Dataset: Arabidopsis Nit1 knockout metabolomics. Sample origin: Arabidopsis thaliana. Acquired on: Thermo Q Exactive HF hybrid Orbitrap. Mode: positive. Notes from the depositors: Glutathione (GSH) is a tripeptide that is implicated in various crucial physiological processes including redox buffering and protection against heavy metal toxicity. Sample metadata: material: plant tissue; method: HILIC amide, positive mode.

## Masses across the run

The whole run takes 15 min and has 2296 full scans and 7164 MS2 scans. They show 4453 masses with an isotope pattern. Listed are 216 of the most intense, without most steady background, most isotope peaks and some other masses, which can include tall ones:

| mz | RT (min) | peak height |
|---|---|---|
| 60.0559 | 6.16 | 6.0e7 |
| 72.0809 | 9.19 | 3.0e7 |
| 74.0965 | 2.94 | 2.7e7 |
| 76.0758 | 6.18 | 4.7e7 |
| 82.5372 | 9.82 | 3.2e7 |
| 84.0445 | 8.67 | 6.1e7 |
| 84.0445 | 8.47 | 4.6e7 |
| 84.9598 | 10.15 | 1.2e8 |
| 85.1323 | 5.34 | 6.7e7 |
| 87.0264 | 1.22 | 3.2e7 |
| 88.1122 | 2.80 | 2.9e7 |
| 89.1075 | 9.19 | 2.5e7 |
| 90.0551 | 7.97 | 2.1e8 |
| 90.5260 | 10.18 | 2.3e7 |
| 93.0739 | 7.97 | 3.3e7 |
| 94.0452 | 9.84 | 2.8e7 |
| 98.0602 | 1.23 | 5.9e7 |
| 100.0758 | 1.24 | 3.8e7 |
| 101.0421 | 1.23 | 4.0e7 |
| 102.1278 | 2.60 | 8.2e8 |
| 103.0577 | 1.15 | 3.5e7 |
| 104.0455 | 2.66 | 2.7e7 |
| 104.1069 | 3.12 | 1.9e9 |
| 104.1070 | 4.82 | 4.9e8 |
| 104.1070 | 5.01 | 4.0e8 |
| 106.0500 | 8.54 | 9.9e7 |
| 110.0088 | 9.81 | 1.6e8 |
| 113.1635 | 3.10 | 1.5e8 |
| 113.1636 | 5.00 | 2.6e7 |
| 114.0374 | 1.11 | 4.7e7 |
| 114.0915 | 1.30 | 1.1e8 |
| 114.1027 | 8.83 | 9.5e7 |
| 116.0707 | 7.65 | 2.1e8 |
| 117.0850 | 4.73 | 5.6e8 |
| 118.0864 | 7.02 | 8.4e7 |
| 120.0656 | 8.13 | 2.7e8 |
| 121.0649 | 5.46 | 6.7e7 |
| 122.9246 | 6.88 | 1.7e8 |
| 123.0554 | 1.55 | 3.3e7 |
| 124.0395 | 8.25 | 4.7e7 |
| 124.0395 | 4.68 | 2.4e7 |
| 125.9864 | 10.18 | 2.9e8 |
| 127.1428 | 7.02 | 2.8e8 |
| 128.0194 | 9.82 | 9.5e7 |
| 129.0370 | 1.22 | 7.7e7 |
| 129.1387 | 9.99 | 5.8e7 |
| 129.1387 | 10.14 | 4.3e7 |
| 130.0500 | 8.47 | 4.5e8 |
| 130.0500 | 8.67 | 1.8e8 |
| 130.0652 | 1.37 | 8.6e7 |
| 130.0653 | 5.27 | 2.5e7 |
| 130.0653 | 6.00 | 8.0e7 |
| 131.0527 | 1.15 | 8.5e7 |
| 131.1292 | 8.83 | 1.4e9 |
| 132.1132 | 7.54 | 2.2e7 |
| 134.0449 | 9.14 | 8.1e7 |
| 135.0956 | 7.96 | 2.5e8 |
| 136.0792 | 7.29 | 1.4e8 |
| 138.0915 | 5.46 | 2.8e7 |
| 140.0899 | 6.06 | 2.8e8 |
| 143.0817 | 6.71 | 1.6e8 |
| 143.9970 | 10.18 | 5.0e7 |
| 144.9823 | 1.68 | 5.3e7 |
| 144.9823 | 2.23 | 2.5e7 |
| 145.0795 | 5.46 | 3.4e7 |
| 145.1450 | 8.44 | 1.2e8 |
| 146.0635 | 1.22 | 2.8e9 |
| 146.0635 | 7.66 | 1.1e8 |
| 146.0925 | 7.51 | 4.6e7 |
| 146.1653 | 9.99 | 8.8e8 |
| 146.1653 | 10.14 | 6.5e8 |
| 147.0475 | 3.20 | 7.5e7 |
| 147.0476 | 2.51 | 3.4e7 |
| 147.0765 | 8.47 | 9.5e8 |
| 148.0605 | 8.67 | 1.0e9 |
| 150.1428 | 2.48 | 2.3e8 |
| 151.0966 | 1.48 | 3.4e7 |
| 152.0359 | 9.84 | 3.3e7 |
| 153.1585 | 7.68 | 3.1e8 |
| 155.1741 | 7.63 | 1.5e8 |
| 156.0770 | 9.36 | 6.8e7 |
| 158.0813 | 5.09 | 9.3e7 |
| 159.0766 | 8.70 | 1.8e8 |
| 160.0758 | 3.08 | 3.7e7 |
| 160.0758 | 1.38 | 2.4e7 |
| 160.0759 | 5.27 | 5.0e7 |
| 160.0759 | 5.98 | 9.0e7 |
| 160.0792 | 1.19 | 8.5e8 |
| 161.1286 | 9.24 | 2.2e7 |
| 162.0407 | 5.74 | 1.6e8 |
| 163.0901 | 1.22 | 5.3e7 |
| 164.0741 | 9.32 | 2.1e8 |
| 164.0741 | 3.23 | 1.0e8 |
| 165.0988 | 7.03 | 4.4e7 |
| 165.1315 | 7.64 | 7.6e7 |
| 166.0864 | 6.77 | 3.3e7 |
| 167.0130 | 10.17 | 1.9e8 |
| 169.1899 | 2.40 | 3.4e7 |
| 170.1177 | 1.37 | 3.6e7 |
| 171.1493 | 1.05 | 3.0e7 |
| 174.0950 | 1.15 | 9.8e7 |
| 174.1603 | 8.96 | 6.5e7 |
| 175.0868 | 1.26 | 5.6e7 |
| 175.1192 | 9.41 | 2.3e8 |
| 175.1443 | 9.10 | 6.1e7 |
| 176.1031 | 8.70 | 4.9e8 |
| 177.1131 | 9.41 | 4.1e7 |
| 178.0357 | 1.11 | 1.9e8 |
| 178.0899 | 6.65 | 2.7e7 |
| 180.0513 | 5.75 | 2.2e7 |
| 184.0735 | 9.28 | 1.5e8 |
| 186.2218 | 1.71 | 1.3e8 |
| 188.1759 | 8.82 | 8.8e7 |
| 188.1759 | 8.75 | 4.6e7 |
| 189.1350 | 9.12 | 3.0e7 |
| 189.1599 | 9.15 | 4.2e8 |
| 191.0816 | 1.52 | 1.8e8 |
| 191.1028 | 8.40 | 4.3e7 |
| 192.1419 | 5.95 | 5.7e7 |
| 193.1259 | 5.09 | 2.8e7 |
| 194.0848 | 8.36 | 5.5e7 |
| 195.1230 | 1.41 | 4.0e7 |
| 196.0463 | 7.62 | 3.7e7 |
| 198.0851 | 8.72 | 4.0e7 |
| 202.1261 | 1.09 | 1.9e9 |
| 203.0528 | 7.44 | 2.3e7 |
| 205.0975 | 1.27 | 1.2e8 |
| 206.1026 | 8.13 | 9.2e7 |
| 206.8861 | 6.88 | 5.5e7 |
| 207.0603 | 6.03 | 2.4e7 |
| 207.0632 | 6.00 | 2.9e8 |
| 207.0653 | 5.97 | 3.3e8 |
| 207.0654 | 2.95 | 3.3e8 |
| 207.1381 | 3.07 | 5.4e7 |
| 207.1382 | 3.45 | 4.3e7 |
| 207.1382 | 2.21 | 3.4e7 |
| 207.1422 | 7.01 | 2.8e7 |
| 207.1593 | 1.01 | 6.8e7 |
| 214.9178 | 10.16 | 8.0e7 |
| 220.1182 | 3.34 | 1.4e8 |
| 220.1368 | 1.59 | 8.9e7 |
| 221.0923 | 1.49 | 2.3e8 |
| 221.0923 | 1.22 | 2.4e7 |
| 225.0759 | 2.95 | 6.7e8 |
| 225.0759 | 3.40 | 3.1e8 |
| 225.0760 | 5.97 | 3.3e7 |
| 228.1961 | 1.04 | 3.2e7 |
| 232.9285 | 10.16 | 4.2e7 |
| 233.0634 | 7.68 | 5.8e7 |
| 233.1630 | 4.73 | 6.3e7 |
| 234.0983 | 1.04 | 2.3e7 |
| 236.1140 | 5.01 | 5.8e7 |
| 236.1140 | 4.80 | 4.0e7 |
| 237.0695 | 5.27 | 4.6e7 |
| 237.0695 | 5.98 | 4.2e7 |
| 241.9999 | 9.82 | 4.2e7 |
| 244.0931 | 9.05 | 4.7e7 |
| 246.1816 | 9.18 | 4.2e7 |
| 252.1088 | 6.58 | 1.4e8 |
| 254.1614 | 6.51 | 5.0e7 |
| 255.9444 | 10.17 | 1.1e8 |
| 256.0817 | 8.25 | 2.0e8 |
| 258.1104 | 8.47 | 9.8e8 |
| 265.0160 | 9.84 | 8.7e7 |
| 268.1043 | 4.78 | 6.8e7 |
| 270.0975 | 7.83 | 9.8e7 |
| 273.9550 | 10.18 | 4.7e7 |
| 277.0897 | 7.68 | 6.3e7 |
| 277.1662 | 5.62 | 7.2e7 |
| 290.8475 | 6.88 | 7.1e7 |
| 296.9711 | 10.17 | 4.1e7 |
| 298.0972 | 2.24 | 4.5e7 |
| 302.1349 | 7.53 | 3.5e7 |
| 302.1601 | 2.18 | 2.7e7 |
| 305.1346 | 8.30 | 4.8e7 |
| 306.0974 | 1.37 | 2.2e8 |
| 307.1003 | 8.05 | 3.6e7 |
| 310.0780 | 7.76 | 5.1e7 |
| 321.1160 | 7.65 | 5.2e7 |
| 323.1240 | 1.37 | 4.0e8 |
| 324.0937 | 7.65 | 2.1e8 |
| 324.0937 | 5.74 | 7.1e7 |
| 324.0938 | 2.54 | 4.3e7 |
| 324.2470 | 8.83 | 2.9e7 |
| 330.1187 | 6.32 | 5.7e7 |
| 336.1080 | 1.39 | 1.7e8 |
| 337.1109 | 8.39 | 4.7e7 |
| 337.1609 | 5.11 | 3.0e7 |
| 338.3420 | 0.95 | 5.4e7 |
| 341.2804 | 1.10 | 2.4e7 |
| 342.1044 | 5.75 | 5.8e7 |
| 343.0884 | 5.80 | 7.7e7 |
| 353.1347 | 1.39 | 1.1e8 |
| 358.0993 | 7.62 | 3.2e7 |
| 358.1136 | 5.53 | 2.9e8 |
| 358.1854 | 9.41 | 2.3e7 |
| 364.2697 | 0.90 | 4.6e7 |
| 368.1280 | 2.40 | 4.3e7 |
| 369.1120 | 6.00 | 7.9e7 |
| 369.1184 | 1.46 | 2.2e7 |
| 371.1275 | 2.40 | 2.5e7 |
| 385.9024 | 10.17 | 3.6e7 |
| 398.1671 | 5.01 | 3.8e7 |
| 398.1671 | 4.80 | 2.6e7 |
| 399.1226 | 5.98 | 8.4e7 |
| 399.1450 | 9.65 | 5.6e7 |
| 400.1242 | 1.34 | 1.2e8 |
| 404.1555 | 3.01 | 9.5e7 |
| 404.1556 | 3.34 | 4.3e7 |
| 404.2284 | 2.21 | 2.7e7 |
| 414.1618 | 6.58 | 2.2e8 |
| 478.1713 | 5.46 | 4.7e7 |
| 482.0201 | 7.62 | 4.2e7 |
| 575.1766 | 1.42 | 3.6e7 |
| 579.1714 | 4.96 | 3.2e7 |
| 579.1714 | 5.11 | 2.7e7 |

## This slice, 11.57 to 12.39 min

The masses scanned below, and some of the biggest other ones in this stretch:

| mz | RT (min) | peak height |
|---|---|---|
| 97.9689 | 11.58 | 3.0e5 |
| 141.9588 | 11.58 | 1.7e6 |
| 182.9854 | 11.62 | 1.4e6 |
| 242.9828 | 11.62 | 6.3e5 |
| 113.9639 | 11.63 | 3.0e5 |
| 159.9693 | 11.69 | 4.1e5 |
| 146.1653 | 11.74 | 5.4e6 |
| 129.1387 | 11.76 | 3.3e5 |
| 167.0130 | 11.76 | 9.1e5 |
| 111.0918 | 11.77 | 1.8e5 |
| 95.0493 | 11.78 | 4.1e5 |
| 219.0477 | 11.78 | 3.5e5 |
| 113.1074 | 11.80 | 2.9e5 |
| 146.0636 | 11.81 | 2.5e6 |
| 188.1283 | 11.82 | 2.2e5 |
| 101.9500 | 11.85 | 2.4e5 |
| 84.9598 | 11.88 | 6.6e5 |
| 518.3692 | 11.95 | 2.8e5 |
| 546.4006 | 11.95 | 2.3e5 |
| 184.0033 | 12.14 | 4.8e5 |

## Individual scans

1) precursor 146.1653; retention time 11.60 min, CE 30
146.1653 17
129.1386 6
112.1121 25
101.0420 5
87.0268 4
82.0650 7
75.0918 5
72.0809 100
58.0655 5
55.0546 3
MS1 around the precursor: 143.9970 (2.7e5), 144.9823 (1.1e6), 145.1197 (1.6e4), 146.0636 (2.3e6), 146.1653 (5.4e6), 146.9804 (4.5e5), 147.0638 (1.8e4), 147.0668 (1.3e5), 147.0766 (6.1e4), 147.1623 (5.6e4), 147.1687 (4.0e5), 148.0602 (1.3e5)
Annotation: Neutral formula C7H19N3 ([M+H]+); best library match spermidine, SMILES NCCCCNCCCN. Compound class: Organic nitrogen compounds > Organonitrogen compounds.
Assigned peaks: 55.0546: C4H7+; 58.0655: C3H8N+ (C4H12N2 lost); 72.0809: C4H10N+ (piece *CCCCN); 75.0918: C3H11N2+ (C4H9N lost); 129.1386: C7H17N2+ (NH3 lost); 146.1653: C7H20N3+ precursor

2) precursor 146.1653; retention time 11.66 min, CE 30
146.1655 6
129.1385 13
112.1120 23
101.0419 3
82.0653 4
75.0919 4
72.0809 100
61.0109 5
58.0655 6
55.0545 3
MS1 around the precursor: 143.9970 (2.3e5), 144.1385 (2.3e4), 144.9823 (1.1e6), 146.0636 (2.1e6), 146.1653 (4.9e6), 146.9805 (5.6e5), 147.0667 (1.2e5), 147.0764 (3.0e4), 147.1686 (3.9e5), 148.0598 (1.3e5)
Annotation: [M+H]+ of spermidine (C7H19N3); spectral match. C(CCCN)NCCCN. Belongs to Organonitrogen compounds.
Assigned peaks: 55.0545: C4H7+; 58.0655: C3H8N+ (C4H12N2 lost); 72.0809: C4H10N+ (piece *CCCCN); 75.0919: C3H11N2+ (C4H9N lost); 129.1385: C7H17N2+ (NH3 lost); 146.1655: C7H20N3+ precursor

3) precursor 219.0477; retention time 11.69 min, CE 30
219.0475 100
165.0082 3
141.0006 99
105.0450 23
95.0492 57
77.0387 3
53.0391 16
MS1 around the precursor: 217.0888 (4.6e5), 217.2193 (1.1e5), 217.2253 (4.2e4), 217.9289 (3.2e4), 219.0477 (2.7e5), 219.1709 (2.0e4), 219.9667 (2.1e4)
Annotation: [M+H]+ of C12H10O2S, probably Diphenylsulfone, O=S(=O)(c1ccccc1)c1ccccc1. Confidence 0.90. Likely class: Benzene and substituted derivatives.
Assigned peaks: 53.0391: C4H5+; 95.0492: C6H7O+; 141.0006: C6H5O2S+ (piece *S(=O)(=O)c1ccccc1); 219.0475: C12H11O2S+ precursor
Candidates for C12H10O2S [M+H]+, with the chance of each: 90% Diphenylsulfone, O=S(=O)(c1ccccc1)c1ccccc1; 10% none of these

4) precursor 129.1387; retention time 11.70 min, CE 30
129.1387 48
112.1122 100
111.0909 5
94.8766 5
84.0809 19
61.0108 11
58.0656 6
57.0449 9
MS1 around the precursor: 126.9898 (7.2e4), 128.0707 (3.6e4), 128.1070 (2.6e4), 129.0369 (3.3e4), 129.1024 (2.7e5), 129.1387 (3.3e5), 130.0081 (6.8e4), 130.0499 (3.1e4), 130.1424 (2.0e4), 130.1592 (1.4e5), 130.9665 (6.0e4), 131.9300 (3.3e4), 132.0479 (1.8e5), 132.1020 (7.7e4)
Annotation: Likely formula C7H16N2 ([M+H]+, ion C7H17N2+). Confidence 0.92. Likely class: Organonitrogen compounds.
Assigned peaks: 57.0449: C2H5N2+ (C5H12 lost); 58.0656: C3H8N+ (C4H9N lost); 84.0809: C5H10N+ (C2H7N lost); 112.1122: C7H14N+ (NH3 lost); 129.1387: C7H17N2+ precursor
Candidates for C7H16N2 [M+H]+, with the chance of each: 23% 3-pyrrolidin-1-ylpropan-1-amine, NCCCN1CCCC1; 77% none of these

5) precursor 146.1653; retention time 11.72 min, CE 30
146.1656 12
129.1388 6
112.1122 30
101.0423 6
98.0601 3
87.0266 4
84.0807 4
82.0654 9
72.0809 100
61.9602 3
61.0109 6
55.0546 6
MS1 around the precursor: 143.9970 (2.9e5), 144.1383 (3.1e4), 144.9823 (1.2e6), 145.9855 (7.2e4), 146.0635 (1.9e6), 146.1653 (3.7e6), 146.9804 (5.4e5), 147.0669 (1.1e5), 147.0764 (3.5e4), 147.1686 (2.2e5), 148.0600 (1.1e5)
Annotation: [M+H]+ of spermidine (C7H19N3); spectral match. NCCCCNCCCN. Compound class: Organic nitrogen compounds > Organonitrogen compounds.
Assigned peaks: 55.0546: C4H7+; 72.0809: C4H10N+ (piece *CCCCN); 129.1388: C7H17N2+ (NH3 lost); 146.1656: C7H20N3+ precursor

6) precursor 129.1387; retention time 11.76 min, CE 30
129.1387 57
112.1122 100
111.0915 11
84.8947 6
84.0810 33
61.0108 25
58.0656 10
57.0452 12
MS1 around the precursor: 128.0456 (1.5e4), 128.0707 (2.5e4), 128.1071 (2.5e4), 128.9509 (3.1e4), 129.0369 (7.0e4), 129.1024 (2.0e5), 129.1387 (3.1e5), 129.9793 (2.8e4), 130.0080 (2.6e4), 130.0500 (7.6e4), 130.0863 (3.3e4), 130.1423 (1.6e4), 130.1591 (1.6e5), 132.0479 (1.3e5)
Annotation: Likely formula C7H16N2 ([M+H]+, ion C7H17N2+). Confidence 0.91. Likely class: Organonitrogen compounds.
Assigned peaks: 57.0452: C2H5N2+ (C5H12 lost); 58.0656: C3H8N+ (C4H9N lost); 84.0810: C5H10N+ (C2H7N lost); 112.1122: C7H14N+ (NH3 lost); 129.1387: C7H17N2+ precursor
Candidates for C7H16N2 [M+H]+, with the chance of each: 23% 3-pyrrolidin-1-ylpropan-1-amine, NCCCN1CCCC1; 77% none of these

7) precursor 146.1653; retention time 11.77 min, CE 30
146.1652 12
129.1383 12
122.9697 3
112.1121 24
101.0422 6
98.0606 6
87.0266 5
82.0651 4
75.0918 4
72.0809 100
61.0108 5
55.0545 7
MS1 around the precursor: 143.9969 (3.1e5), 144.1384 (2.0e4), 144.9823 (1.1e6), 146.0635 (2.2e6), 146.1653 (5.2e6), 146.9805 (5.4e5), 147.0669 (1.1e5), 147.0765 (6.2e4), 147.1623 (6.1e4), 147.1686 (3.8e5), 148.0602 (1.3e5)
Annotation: Level 2: spermidine | C7H19N3 | [M+H]+ | NCCCCNCCCN Stereochemistry is not determined. Class: Organic nitrogen compounds > Organonitrogen compounds.
Assigned peaks: 55.0545: C4H7+; 72.0809: C4H10N+ (piece *CCCCN); 75.0918: C3H11N2+ (C4H9N lost); 129.1383: C7H17N2+ (NH3 lost); 146.1652: C7H20N3+ precursor

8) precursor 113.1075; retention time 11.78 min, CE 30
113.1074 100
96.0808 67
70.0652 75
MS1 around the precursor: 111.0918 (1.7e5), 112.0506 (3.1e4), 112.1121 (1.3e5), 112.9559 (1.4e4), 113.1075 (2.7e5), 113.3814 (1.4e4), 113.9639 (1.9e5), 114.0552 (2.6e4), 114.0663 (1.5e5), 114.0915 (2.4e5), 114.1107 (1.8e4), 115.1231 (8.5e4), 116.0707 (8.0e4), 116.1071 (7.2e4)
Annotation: The ion is C6H13N2+. Confidence 1.00.
Assigned peaks: 70.0652: C4H8N+ (C2H5N lost); 96.0808: C6H10N+ (NH3 lost); 113.1074: C6H13N2+ precursor
Candidates for C6H12N2 [M+H]+, with the chance of each: 6% 2,4,5-trimethyl-2,3-dihydro-1H-imidazole, CC1=C(C)NC(C)N1; 6% 5,6-dimethyl-1,2,3,6-tetrahydropyrazine, CC1=NCCNC1C; 6% 1,2,3,6,7,8-hexahydro-1,4-diazocine, C1=NCCNCCC1; 3% 1-[(2R)-pyrrolidin-2-yl]ethanimine, CC(=N)C1CCCN1; 79% none of these

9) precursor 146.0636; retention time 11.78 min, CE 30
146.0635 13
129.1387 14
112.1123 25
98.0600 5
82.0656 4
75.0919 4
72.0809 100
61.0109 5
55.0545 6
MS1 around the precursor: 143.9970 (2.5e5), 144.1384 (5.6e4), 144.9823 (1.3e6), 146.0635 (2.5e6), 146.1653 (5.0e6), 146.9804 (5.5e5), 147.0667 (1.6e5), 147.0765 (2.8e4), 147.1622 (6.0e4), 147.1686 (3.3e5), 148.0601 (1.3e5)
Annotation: Likely formula C6H11NOS ([M+H]+, ion C6H12NOS+). Confidence 0.90.
Assigned peaks: 55.0545: C4H7+ (C2H5NOS lost); 61.0109: C2H5S+ (C4H7NO lost); 72.0809: C4H10N+ (C2H2OS lost); 82.0656: C5H8N+ (CH4OS lost); 98.0600: C5H8NO+ (CH4S lost); 146.0635: C6H12NOS+ precursor
Candidates for C6H11NOS [M+H]+, with the chance of each: 12% 2-propan-2-yl-1,3-thiazolidin-4-one, CC(C)C1NC(=O)CS1; 5% 6,6-dimethylthiomorpholin-3-one, CC1(C)CNC(=O)CS1; 4% 2-propyl-1,3-thiazolidin-4-one, CCCC1NC(=O)CS1; 79% none of these

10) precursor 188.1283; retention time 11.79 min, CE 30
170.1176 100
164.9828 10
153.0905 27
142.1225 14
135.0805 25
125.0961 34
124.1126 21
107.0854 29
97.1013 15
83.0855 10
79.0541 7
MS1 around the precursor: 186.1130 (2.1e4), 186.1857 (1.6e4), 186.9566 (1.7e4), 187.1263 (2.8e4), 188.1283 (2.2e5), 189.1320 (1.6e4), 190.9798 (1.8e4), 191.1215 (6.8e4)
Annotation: Likely formula C9H17NO3 ([M+H]+, ion C9H18NO3+). Confidence 0.97. Likely class: Fatty Acyls.
Assigned peaks: 79.0541: C6H7+; 83.0855: C6H11+; 97.1013: C7H13+ (C2H5NO3 lost); 107.0854: C8H11+; 124.1126: C8H14N+ (CH2O2 + H2O lost); 125.0961: C8H13O+ (CH5NO2 lost); 135.0805: C9H11O+ (2 H2O + NH3 lost); 142.1225: C8H16NO+ (CH2O2 lost); 153.0905: C9H13O2+ (H2O + NH3 lost); 170.1176: C9H16NO2+ (H2O lost)
Candidates for C9H17NO3 [M+H]+, with the chance of each: 32% 9-amino-9-oxononanoic acid, NC(=O)CCCCCCCC(=O)O; 7% 8-amino-7-oxononanoic acid, CC(N)C(=O)CCCCCC(=O)O; 5% 8-amino-2-methyl-8-oxooctanoic acid, CC(CCCCCC(N)=O)C(=O)O; 56% none of these

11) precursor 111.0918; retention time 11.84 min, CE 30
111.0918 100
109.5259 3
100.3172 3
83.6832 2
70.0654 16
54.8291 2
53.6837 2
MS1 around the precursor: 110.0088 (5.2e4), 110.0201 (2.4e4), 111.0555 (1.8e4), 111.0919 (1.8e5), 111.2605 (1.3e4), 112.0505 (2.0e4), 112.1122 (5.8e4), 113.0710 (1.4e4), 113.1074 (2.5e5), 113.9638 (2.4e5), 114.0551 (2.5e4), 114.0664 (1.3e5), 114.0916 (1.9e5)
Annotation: The ion is C6H11N2+. Possibly formed in the source. Confidence 0.96.
Assigned peaks: 70.0654: C4H8N+ (C2H3N lost); 111.0918: C6H11N2+ precursor

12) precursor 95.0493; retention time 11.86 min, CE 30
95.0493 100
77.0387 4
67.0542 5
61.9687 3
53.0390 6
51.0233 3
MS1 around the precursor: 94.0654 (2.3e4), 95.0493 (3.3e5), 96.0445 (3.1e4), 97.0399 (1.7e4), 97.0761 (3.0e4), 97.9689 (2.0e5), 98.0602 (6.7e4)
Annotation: The ion is C6H7O+. Confidence 1.00.
Assigned peaks: 51.0233: C4H3+ (C2H4O lost); 53.0390: C4H5+ (C2H2O lost); 67.0542: C5H7+ (CO lost); 77.0387: C6H5+ (H2O lost); 95.0493: C6H7O+ precursor

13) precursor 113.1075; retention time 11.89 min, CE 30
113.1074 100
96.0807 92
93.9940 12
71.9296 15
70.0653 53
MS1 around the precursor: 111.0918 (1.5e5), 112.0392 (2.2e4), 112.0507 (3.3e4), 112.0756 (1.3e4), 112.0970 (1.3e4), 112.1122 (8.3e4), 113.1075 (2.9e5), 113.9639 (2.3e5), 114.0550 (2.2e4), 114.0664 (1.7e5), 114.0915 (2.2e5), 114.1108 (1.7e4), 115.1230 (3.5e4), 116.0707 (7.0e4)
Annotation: Likely formula C6H12N2 ([M+H]+, ion C6H13N2+). Confidence 0.88.
Assigned peaks: 70.0653: C4H8N+ (C2H5N lost); 96.0807: C6H10N+ (NH3 lost); 113.1074: C6H13N2+ precursor

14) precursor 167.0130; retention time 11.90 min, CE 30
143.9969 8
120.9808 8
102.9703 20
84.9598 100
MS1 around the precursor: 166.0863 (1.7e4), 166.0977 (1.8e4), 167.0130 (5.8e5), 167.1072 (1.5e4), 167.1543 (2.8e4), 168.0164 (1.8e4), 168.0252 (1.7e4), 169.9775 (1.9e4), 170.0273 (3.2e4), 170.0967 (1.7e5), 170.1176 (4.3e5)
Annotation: Reads as inorganic or metal-containing ion. Confidence 0.80.

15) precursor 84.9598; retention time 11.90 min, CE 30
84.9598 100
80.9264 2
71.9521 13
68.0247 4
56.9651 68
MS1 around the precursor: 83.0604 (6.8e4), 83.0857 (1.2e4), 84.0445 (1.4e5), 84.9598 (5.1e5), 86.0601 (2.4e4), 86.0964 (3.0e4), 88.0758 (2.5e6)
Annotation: Reads as inorganic or metal-containing ion. A better scan would help confirm this. Confidence 0.78.

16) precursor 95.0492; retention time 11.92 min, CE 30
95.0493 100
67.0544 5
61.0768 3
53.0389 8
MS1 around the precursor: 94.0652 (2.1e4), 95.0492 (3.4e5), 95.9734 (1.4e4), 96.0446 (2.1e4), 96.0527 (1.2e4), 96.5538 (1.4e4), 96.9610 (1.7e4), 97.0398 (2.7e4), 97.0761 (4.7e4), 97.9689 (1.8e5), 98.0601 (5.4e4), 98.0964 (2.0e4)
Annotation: Likely formula C6H6O ([M+H]+, ion C6H7O+). Confidence 0.71.
Assigned peaks: 53.0389: C4H5+ (C2H2O lost); 67.0544: C5H7+ (CO lost); 95.0493: C6H7O+ precursor
Candidates for C6H6O [M+H]+, with the chance of each: 32% Phenol, Oc1ccccc1; 9% bicyclo[2.2.0]hex-5-en-2-one, O=C1CC2C=CC12; 4% hex-5-en-3-yn-2-one, C=CC#CC(C)=O; 55% none of these

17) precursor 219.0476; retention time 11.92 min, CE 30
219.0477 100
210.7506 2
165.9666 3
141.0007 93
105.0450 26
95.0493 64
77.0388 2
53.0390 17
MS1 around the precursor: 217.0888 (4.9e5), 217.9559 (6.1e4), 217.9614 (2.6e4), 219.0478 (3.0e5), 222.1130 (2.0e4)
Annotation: [M+H]+ of C12H10O2S, probably Diphenylsulfone, O=S(=O)(c1ccccc1)c1ccccc1. Confidence 0.90. Likely class: Benzene and substituted derivatives.
Assigned peaks: 53.0390: C4H5+; 95.0493: C6H7O+; 141.0007: C6H5O2S+ (piece *S(=O)(=O)c1ccccc1); 219.0477: C12H11O2S+ precursor
Candidates for C12H10O2S [M+H]+, with the chance of each: 90% Diphenylsulfone, O=S(=O)(c1ccccc1)c1ccccc1; 10% none of these

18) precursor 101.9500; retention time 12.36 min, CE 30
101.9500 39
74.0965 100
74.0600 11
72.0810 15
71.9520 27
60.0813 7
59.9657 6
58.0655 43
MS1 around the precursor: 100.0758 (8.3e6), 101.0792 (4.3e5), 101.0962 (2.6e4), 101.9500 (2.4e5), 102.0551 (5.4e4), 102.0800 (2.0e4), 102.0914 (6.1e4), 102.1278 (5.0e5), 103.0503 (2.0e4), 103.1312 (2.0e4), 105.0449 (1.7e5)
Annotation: Unassigned. The spectrum may be mixed.

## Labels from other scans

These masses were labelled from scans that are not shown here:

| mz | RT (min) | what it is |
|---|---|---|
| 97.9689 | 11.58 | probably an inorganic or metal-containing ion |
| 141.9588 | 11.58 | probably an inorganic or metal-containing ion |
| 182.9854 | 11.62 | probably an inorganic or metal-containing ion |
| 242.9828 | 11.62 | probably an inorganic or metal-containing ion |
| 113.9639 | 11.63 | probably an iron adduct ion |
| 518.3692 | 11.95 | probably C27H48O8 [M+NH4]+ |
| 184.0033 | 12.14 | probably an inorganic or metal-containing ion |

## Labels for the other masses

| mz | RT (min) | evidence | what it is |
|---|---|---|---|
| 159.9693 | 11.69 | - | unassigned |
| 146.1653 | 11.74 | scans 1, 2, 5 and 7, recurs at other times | putatively spermidine, C7H19N3 [M+H]+ (perhaps background, or a peak's tail) |
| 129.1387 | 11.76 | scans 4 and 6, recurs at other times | probably C7H16N2 [M+H]+ (perhaps background, or a peak's tail) |
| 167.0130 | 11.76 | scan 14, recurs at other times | probably an inorganic or metal-containing ion (perhaps background, or a peak's tail) |
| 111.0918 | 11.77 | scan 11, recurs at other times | probably C6H11N2+ (perhaps background, or a peak's tail) |
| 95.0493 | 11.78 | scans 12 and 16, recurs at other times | probably C6H6O [M+H]+ (perhaps background, or a peak's tail) |
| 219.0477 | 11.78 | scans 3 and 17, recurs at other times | likely Diphenylsulfone, C12H10O2S [M+H]+, usually a lab contaminant (perhaps background, or a peak's tail) |
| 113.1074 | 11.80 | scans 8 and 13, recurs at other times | probably C6H12N2 [M+H]+ (perhaps background, or a peak's tail) |
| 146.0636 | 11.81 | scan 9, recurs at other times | probably C6H11NOS [M+H]+ (perhaps background, or a peak's tail) |
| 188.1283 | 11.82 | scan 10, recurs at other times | probably C9H17NO3 [M+H]+ (perhaps background, or a peak's tail) |
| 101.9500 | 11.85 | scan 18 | unassigned |
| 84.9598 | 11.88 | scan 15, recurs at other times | probably an inorganic or metal-containing ion (perhaps background, or a peak's tail) |
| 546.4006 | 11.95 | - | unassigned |